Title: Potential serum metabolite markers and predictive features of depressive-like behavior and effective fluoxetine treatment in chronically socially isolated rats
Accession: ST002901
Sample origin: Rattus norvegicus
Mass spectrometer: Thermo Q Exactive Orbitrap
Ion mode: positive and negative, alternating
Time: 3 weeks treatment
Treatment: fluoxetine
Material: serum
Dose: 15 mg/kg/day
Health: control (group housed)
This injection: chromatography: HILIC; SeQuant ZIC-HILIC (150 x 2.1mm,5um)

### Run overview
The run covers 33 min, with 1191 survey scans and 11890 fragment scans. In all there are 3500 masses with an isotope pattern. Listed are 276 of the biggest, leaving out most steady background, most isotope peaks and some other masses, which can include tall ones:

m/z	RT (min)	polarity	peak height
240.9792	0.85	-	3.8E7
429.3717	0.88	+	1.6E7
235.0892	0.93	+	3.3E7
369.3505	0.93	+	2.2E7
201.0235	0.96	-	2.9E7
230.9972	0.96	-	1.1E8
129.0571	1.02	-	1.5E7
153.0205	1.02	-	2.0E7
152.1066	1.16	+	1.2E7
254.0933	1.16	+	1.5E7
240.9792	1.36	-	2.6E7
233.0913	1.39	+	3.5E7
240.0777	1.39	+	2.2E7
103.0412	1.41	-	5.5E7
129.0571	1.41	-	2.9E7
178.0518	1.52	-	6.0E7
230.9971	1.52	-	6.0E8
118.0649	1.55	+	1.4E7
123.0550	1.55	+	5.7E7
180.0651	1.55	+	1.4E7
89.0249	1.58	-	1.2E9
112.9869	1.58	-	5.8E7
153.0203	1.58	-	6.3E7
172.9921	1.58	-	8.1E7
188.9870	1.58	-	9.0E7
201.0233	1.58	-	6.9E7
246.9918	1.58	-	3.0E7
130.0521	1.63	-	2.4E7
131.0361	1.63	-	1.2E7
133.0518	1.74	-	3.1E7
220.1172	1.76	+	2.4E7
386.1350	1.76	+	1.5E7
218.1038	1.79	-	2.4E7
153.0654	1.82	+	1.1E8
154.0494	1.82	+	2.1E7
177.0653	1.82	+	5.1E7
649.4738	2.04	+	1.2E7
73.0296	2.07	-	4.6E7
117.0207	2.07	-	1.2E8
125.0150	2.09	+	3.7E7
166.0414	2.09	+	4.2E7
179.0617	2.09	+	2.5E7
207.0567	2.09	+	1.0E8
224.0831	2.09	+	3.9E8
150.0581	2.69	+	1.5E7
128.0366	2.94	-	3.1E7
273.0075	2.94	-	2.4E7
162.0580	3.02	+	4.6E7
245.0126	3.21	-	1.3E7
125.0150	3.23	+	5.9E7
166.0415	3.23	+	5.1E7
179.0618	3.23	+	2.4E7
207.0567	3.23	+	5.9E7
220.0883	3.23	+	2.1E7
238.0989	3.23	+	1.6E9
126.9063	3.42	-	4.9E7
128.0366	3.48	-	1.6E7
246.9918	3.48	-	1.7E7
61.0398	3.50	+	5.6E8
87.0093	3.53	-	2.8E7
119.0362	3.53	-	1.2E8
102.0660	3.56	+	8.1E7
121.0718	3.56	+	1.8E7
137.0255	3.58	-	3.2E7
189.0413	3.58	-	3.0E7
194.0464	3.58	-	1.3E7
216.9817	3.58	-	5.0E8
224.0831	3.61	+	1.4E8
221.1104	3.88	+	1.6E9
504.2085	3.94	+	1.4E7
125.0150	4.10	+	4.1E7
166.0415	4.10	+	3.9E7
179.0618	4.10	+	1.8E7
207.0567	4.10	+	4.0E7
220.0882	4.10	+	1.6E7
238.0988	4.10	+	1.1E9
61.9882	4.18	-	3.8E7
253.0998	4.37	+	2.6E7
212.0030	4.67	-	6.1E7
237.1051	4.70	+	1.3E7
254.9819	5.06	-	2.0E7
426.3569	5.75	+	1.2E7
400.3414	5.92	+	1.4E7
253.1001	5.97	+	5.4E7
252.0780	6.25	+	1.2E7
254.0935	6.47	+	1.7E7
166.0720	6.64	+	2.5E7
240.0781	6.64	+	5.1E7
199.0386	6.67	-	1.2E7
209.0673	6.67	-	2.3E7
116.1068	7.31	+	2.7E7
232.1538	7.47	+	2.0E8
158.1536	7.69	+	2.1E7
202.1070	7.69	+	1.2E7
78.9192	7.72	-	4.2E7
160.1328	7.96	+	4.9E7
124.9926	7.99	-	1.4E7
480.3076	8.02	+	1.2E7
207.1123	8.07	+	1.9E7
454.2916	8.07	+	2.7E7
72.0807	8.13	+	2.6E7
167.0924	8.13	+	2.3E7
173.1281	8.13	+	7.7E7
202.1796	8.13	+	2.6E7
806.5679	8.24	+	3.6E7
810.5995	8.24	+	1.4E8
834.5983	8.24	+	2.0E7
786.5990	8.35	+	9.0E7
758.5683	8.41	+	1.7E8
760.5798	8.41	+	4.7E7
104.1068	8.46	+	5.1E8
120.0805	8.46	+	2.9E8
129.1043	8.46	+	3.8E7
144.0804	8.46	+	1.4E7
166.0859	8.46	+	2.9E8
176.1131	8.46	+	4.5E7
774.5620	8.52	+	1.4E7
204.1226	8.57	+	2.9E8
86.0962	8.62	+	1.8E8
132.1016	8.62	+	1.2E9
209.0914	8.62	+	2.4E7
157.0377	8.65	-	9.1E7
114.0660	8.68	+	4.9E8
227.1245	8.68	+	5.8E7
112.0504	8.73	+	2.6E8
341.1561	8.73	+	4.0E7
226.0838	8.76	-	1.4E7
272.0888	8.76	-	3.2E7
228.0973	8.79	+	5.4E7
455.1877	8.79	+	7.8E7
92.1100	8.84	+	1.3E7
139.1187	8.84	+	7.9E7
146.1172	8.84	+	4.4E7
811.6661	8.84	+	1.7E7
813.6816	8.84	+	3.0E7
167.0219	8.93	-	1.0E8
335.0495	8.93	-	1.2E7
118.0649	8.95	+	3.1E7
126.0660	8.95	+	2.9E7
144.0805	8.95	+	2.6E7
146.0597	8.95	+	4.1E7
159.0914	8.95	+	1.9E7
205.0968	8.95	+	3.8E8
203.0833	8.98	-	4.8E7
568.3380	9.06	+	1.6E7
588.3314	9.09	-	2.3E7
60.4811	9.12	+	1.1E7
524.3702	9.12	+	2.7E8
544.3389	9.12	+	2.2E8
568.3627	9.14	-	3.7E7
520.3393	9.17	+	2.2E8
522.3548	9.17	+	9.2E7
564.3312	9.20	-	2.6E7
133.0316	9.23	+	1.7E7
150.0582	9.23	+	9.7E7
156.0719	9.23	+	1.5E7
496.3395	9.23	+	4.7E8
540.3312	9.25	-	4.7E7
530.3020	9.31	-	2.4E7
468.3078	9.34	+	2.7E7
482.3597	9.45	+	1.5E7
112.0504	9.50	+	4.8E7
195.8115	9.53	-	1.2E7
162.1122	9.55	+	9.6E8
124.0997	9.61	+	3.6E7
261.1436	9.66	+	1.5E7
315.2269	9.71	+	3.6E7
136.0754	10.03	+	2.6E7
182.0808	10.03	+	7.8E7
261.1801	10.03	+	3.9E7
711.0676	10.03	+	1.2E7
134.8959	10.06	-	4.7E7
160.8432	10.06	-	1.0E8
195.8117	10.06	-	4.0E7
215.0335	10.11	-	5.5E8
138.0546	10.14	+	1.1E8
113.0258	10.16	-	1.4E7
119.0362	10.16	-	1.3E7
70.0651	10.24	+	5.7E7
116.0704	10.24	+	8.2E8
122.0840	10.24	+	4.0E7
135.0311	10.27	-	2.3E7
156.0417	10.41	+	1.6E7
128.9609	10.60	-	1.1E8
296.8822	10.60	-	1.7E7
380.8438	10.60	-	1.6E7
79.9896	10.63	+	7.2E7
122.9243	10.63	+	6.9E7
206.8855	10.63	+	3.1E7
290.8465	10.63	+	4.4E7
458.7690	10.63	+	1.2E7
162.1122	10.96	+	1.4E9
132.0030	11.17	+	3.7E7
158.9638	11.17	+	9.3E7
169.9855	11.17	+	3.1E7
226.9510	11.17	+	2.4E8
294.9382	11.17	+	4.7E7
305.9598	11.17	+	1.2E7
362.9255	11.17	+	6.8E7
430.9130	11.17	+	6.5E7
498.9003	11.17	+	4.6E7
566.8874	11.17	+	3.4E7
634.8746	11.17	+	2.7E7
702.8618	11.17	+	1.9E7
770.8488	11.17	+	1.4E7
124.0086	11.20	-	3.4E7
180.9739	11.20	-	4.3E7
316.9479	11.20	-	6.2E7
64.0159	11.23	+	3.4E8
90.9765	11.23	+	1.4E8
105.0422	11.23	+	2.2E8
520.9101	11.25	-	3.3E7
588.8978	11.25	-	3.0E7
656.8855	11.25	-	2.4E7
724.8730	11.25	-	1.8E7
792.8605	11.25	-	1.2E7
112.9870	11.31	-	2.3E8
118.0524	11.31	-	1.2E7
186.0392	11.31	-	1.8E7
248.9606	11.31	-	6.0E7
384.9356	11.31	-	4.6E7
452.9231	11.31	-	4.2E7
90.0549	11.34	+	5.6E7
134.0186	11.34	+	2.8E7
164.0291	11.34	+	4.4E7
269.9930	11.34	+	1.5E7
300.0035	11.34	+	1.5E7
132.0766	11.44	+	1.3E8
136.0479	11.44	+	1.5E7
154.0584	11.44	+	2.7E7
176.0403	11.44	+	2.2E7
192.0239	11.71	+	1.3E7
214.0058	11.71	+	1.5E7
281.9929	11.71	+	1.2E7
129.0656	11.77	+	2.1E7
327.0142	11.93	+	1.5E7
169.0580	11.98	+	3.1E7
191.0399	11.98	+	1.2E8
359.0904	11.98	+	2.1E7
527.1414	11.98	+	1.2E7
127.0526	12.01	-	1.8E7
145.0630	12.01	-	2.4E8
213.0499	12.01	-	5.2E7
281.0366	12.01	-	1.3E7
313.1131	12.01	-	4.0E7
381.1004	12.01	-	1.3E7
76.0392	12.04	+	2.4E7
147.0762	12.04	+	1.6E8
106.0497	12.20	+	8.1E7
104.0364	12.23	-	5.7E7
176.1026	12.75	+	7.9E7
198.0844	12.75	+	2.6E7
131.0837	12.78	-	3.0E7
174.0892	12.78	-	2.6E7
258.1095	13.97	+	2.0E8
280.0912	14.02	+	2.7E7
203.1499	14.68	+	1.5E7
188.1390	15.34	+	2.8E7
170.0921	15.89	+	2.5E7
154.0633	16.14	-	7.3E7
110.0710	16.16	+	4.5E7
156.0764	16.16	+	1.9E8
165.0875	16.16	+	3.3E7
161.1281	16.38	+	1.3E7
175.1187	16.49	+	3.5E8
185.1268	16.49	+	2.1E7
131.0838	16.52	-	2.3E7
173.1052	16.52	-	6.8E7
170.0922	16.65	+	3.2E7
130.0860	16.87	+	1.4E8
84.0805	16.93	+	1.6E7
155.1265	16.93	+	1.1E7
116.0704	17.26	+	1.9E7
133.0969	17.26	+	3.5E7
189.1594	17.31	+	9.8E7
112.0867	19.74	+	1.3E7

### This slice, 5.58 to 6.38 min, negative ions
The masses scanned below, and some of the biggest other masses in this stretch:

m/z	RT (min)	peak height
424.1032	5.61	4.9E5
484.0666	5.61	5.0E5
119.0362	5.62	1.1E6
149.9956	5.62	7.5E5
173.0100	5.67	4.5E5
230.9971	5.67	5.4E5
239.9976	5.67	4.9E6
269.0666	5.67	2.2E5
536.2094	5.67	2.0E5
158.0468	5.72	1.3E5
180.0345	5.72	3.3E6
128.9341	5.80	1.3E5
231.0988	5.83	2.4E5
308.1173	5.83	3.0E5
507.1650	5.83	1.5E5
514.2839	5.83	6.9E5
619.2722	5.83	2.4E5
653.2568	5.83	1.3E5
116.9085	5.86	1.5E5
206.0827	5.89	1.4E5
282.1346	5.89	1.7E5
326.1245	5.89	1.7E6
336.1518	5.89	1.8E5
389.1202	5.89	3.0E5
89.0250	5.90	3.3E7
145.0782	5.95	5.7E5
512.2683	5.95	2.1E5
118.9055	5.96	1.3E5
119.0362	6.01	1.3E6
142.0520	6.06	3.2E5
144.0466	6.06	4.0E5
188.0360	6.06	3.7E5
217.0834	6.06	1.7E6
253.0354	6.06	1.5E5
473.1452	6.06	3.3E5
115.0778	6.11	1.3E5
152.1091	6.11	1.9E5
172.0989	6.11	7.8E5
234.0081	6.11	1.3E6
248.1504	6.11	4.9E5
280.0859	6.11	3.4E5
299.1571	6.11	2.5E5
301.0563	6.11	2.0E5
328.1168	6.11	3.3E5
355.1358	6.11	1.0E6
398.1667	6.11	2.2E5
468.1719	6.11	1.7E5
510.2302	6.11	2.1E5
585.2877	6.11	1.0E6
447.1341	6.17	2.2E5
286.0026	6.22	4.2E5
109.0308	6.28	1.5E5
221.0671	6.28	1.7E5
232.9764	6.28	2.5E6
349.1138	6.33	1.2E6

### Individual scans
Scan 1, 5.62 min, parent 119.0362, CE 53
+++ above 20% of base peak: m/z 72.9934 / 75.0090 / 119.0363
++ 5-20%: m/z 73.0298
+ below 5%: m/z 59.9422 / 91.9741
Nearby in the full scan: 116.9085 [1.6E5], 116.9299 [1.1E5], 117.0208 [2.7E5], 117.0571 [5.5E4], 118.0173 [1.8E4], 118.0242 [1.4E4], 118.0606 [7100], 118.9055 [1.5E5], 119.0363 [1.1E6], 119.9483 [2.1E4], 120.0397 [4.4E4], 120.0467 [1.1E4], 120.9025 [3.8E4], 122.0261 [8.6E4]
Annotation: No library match. No confident formula.

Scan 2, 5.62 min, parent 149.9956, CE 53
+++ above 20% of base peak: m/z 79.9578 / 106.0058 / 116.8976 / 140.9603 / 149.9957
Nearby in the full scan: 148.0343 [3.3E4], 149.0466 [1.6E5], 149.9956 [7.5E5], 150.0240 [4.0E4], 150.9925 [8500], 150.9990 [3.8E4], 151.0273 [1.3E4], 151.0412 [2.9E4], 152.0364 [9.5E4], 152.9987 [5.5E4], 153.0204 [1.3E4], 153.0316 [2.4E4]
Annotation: Reads as inorganic or metal-containing ion.

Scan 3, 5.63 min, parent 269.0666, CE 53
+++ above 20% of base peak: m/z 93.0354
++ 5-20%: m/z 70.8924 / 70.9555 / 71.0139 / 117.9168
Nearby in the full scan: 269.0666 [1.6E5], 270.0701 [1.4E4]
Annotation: Composition C12H13O7-; not identified further. A better scan would help confirm this.
Peaks:
  71.0139 C3H3O2-
  93.0354 C6H5O-

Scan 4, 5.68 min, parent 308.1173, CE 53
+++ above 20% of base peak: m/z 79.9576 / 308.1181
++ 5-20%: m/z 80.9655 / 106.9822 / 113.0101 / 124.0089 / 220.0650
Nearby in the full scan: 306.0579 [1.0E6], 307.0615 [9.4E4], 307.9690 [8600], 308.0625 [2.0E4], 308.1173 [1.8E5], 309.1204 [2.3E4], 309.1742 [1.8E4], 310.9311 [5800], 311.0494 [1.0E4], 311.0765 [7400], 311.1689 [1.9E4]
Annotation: Tentative composition C12H22NO6S-.
Peaks:
  80.9655 HO3S-
  220.0650 C8H14NO4S- (loss of C4H8O2)
  308.1181 C12H22NO6S- (precursor)

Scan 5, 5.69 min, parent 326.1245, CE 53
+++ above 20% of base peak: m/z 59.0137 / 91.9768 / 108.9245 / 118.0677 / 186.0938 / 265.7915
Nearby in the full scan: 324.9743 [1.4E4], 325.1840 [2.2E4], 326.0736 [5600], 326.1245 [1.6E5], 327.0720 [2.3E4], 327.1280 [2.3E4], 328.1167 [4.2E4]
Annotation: Tentative composition C15H20NO7-. A better scan would help confirm this.

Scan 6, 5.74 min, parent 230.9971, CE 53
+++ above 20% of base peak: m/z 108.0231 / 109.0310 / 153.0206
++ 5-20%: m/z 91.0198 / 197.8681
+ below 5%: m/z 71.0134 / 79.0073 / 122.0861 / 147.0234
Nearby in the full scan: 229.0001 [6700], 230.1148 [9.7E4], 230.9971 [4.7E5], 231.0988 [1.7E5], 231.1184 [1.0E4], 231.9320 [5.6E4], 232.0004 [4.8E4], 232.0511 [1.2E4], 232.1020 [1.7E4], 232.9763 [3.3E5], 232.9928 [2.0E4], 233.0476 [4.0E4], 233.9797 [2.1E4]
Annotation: Composition C8H7O6S-; not identified further. A better scan would help confirm this.

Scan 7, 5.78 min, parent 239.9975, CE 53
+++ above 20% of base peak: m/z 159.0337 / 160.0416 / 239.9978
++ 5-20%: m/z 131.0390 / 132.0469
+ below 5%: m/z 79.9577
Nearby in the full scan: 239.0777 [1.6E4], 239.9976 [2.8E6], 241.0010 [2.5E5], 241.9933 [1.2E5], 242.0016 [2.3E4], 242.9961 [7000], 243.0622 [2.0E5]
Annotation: Tentative composition C9H6NO5S-.
Peaks:
  131.0390 C8H5NO-•
  159.0337 C9H5NO2-•
  160.0416 C9H6NO2- (loss of SO3)
  239.9978 C9H6NO5S- (precursor)

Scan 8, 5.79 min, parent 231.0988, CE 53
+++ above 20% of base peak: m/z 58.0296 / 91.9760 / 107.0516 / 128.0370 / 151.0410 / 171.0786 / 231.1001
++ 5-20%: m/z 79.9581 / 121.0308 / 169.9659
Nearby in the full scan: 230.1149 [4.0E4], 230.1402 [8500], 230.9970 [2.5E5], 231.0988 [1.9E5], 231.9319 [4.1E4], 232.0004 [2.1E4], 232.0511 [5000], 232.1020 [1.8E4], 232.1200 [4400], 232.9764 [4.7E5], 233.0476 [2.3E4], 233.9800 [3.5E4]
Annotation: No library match. No confident formula. Mass differences fit C2H4O2 to 171.0786. The spectrum may be mixed.

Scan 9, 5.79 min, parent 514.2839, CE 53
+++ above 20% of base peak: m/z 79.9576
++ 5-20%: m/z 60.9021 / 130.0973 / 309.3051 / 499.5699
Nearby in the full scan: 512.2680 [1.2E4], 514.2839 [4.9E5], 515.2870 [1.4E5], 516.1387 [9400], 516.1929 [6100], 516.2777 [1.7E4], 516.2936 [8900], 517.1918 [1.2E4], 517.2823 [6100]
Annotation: Tentatively Taurocholic acid, CC(CCC(=O)NCCS(=O)(=O)O)C1CCC2C3C(O)CC4CC(O)CCC4(C)C3CC(O)C12C or a related isomer (C26H45NO7S, [M-H]-).
Ranked candidates for C26H45NO7S [M-H]-:
  Taurocholic acid, CC(CCC(=O)NCCS(=O)(=O)O)C1CCC2C3C(O)CC4CC(O)CCC4(C)C3CC(O)C12C, p=0.27
  other, p=0.73

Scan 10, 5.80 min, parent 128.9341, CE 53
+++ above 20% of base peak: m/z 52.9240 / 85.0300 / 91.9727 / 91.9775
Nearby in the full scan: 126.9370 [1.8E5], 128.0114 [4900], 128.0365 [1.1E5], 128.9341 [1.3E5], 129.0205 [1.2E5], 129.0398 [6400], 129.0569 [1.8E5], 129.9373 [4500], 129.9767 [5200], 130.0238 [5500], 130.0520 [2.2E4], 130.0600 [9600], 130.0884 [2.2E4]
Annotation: Reads as inorganic or metal-containing ion. The spectrum may be mixed.

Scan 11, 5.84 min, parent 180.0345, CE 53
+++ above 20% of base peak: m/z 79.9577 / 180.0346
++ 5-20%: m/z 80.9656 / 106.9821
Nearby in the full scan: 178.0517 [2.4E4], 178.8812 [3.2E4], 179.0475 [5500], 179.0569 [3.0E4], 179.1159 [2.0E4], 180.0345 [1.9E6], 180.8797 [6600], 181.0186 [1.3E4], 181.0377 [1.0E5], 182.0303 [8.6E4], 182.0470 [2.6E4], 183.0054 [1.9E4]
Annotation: Likely formula C5H11NO4S ([M-H]-, ion C5H10NO4S-).
Peaks:
  80.9656 HO3S- (loss of C5H9NO)
  106.9821 C2H3O3S- (loss of C3H7NO)
  180.0346 C5H10NO4S- (precursor)
Ranked candidates for C5H11NO4S [M-H]-:
  Acamprosate, CC(=O)NCCCS(=O)(=O)O, p=0.18
  2-(propanoylamino)ethanesulfonic acid, CCC(=O)NCCS(=O)(=O)O, p=0.10
  2-(2-oxopropylamino)ethanesulfonic acid, CC(=O)CNCCS(=O)(=O)O, p=0.05
  other, p=0.67

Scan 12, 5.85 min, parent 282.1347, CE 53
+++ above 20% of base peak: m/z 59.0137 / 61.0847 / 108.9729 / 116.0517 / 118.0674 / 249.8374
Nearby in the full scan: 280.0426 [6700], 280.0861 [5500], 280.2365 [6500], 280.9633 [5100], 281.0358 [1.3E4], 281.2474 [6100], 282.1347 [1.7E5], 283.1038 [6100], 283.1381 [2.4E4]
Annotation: Tentative composition C14H20NO5-. A better scan would help confirm this.
Peaks:
  59.0137 C2H3O2-
  116.0517 C8H6N-
  118.0674 C8H8N-

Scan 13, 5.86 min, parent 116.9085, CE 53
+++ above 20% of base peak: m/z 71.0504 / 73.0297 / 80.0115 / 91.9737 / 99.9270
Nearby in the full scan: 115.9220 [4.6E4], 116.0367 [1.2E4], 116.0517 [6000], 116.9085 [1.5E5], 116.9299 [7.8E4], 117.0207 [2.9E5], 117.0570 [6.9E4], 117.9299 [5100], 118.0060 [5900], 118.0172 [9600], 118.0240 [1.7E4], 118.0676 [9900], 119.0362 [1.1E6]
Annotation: Reads as inorganic or metal-containing ion. A better scan would help confirm this. The spectrum may be mixed.

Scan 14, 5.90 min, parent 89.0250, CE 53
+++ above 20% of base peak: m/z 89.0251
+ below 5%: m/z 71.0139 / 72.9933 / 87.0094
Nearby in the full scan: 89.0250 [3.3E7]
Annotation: Likely formula C3H6O3 ([M-H]-, ion C3H5O3-).
Peaks:
  71.0139 C3H3O2- (loss of H2O)
  72.9933 C2HO3- (loss of CH4)
  89.0251 C3H5O3- (precursor)
Ranked candidates for C3H6O3 [M-H]-:
  Lactic acid, CC(O)C(=O)O, p=0.12
  1,1-dihydroxypropan-2-one, CC(=O)C(O)O, p=0.08
  Dihydroxyacetone, O=C(CO)CO, p=0.06
  prop-2-ene-1,1,2-triol, C=C(O)C(O)O, p=0.05
  3,3-dihydroxypropanal, O=CCC(O)O, p=0.04
  other, p=0.65

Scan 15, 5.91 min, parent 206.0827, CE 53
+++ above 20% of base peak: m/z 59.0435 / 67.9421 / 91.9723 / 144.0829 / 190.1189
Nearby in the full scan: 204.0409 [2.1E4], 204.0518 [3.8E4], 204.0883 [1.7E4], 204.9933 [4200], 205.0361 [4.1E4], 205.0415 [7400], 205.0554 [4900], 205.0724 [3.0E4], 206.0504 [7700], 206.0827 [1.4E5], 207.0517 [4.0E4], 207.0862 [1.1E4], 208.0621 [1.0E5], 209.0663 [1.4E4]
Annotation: Likely florilglutamic acid, NC(CC(CCCF)C(=O)O)C(=O)O (C8H14FNO4, [M-H]-). Some main peaks are unassigned, so the spectrum may be mixed.

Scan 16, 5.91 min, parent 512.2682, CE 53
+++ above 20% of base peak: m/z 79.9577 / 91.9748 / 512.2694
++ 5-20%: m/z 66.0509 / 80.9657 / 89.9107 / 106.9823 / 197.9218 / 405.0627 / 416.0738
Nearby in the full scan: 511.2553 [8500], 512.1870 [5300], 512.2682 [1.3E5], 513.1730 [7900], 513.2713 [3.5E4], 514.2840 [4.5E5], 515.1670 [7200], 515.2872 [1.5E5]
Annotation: Likely formula C26H43NO7S ([M-H]-, ion C26H42NO7S-). Likely class: Steroids and steroid derivatives.
Peaks:
  80.9657 HO3S-
  512.2694 C26H42NO7S- (precursor)
Ranked candidates for C26H43NO7S [M-H]-:
  CC(C=CC(=O)NCCS(=O)(=O)O)C1CCC2C3C(O)C(O)C4CC(O)CCC4(C)C3CCC12C, p=0.09
  CC(CCC(=O)NCCS(=O)(=O)O)C1CCC2C3C(O)C=C4CC(O)CCC4(C)C3CC(O)C12C (in silico), p=0.04
  other, p=0.87

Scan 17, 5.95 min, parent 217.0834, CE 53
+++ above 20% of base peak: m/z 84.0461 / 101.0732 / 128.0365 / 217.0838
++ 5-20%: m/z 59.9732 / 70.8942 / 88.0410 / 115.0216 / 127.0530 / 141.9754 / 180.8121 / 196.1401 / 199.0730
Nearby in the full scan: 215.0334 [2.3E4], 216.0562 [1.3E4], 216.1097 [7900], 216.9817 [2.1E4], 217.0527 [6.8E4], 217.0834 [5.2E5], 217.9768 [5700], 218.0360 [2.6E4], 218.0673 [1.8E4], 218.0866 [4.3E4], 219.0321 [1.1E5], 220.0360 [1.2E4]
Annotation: Tentatively N-lactoylglutamine, CC(O)C(=O)NC(CCC(N)=O)C(=O)O (C8H14N2O5, [M-H]-). Likely class: Carboxylic acids and derivatives. A better scan would help confirm this.
Peaks:
  84.0461 C4H6NO-
  88.0410 C3H6NO2-
  101.0732 C4H9N2O-
  128.0365 C5H6NO3- (loss of C3H7NO2)
  199.0730 C8H11N2O4- (loss of H2O)
  217.0838 C8H13N2O5- (precursor)
Ranked candidates for C8H14N2O5 [M-H]-:
  N-lactoylglutamine, CC(O)C(=O)NC(CCC(N)=O)C(=O)O, p=0.61
  other, p=0.39

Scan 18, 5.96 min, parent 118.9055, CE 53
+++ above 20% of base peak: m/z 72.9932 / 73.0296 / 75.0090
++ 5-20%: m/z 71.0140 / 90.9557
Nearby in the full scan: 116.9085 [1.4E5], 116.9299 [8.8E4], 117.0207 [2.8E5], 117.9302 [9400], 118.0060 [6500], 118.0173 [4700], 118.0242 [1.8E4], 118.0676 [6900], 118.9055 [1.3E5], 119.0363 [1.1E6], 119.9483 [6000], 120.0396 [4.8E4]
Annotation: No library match. No confident formula. The spectrum may be mixed.

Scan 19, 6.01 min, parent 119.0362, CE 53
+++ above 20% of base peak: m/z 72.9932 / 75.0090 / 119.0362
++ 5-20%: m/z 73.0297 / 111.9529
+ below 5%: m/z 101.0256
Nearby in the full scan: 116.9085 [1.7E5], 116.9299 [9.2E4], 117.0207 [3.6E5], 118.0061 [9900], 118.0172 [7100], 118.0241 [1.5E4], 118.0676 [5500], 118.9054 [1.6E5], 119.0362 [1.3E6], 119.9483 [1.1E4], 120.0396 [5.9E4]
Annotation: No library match. No confident formula.

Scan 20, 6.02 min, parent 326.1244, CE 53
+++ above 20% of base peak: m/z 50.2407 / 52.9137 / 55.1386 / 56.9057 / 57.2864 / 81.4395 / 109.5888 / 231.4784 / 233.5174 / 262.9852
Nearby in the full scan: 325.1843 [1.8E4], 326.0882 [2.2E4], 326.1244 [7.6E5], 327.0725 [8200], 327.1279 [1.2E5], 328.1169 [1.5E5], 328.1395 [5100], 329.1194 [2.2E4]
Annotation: Tentative composition C15H20NO7-. A better scan would help confirm this. Some main peaks are unassigned, so the spectrum may be mixed.

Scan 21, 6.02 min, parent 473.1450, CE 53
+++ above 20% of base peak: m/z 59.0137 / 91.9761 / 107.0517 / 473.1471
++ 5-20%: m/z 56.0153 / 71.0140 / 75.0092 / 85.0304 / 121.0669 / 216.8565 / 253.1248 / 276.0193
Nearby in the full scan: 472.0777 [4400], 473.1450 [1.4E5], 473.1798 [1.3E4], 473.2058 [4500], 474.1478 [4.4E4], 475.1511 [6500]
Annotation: Likely formula C24H26O10 ([M-H]-, ion C24H25O10-). A better scan would help confirm this.
Peaks:
  59.0137 C2H3O2-
  71.0140 C3H3O2-
  75.0092 C2H3O3-
  85.0304 C4H5O2-
  121.0669 C8H9O-
  253.1248 C17H17O2-
  473.1471 C24H25O10- (precursor)
Ranked candidates for C24H26O10 [M-H]-:
  Enterolactone 3''-glucuronide, O=C1OCC(Cc2cccc(OC3OC(C(=O)O)C(O)C(O)C3O)c2)C1Cc1cccc(O)c1, p=0.33
  Enterolactone 3'-glucuronide, O=C1OCC(Cc2cccc(O)c2)C1Cc1cccc(OC2OC(C(=O)O)C(O)C(O)C2O)c1, p=0.15
  other, p=0.52

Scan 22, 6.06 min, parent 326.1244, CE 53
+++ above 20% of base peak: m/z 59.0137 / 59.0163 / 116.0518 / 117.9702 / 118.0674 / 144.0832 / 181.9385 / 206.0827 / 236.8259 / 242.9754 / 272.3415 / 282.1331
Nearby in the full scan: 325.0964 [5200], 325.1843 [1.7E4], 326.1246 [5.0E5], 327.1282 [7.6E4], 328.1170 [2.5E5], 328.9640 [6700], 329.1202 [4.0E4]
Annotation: Tentative composition C15H20NO7-. A better scan would help confirm this.
Peaks:
  59.0137 C2H3O2-
  116.0518 C8H6N-
  118.0674 C8H8N-
  144.0832 C10H10N-
  206.0827 C11H12NO3-

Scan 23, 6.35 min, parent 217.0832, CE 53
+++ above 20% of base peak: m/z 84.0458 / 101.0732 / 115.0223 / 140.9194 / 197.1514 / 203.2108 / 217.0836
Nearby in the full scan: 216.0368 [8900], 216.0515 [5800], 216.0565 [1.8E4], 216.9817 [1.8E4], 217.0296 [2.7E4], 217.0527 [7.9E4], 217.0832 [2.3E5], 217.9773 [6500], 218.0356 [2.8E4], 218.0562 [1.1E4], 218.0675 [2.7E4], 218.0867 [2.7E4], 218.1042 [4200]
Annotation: Tentative composition C8H13N2O5-. A better scan would help confirm this.

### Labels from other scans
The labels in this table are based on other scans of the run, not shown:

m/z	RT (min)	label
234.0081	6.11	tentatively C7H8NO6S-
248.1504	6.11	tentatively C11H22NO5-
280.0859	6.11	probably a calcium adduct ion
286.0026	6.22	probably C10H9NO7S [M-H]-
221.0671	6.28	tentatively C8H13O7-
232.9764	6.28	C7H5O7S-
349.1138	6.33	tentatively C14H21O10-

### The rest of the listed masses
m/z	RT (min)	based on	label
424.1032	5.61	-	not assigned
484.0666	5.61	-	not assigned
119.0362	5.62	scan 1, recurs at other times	not assigned (perhaps background, or a peak's tail)
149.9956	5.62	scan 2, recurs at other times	probably an inorganic or metal-containing ion (perhaps background, or a peak's tail)
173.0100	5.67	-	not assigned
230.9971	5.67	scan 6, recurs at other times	probably C8H7O6S- (perhaps background, or a peak's tail)
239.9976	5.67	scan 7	tentatively C9H6NO5S-
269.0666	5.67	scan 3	probably C12H13O7-
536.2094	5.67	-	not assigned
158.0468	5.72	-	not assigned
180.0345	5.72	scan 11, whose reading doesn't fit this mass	not assigned
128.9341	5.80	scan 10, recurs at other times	probably an inorganic or metal-containing ion (perhaps background, or a peak's tail)
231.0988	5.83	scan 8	not assigned
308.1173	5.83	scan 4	tentatively C12H22NO6S-
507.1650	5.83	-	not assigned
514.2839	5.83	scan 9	tentatively Taurocholic acid or an isomer, C26H45NO7S [M-H]-
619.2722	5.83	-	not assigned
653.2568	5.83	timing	probably [2M-H]- of the molecule that gives 326.1245 (tentatively C15H21NO7)
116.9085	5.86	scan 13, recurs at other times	probably an inorganic or metal-containing ion (perhaps background, or a peak's tail)
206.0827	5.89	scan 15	likely florilglutamic acid, C8H14FNO4 [M-H]- (the spectrum may be mixed)
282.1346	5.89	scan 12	tentatively C14H20NO5-
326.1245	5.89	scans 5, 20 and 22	tentatively C15H20NO7-, which with 389.1202 and 653.2568 fits [M-H]- of C15H21NO7
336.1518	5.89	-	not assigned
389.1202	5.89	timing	probably [M+NO3]- of the molecule that gives 326.1245 (tentatively C15H21NO7)
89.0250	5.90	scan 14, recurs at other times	probably C3H6O3 [M-H]- (perhaps background, or a peak's tail)
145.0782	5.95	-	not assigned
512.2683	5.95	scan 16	probably C26H43NO7S [M-H]-
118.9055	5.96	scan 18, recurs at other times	not assigned (perhaps background, or a peak's tail)
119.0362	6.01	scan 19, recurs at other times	not assigned (perhaps background, or a peak's tail)
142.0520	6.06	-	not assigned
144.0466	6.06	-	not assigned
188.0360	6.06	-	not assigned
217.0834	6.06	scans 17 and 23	tentatively N-lactoylglutamine, C8H14N2O5 [M-H]-
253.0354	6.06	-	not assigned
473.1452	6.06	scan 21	probably C24H26O10 [M-H]-
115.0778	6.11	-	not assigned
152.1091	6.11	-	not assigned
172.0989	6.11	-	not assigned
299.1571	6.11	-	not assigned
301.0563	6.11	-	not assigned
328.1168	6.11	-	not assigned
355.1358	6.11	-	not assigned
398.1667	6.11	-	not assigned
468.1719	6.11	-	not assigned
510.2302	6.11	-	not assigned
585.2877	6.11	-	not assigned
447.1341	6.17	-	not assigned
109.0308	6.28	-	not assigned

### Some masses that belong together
- At 5.89 min, 3 masses probably come from one molecule, C15H21NO7: 326.1245 [M-H]-, 389.1202 [M+NO3]- and 653.2568 [2M-H]-.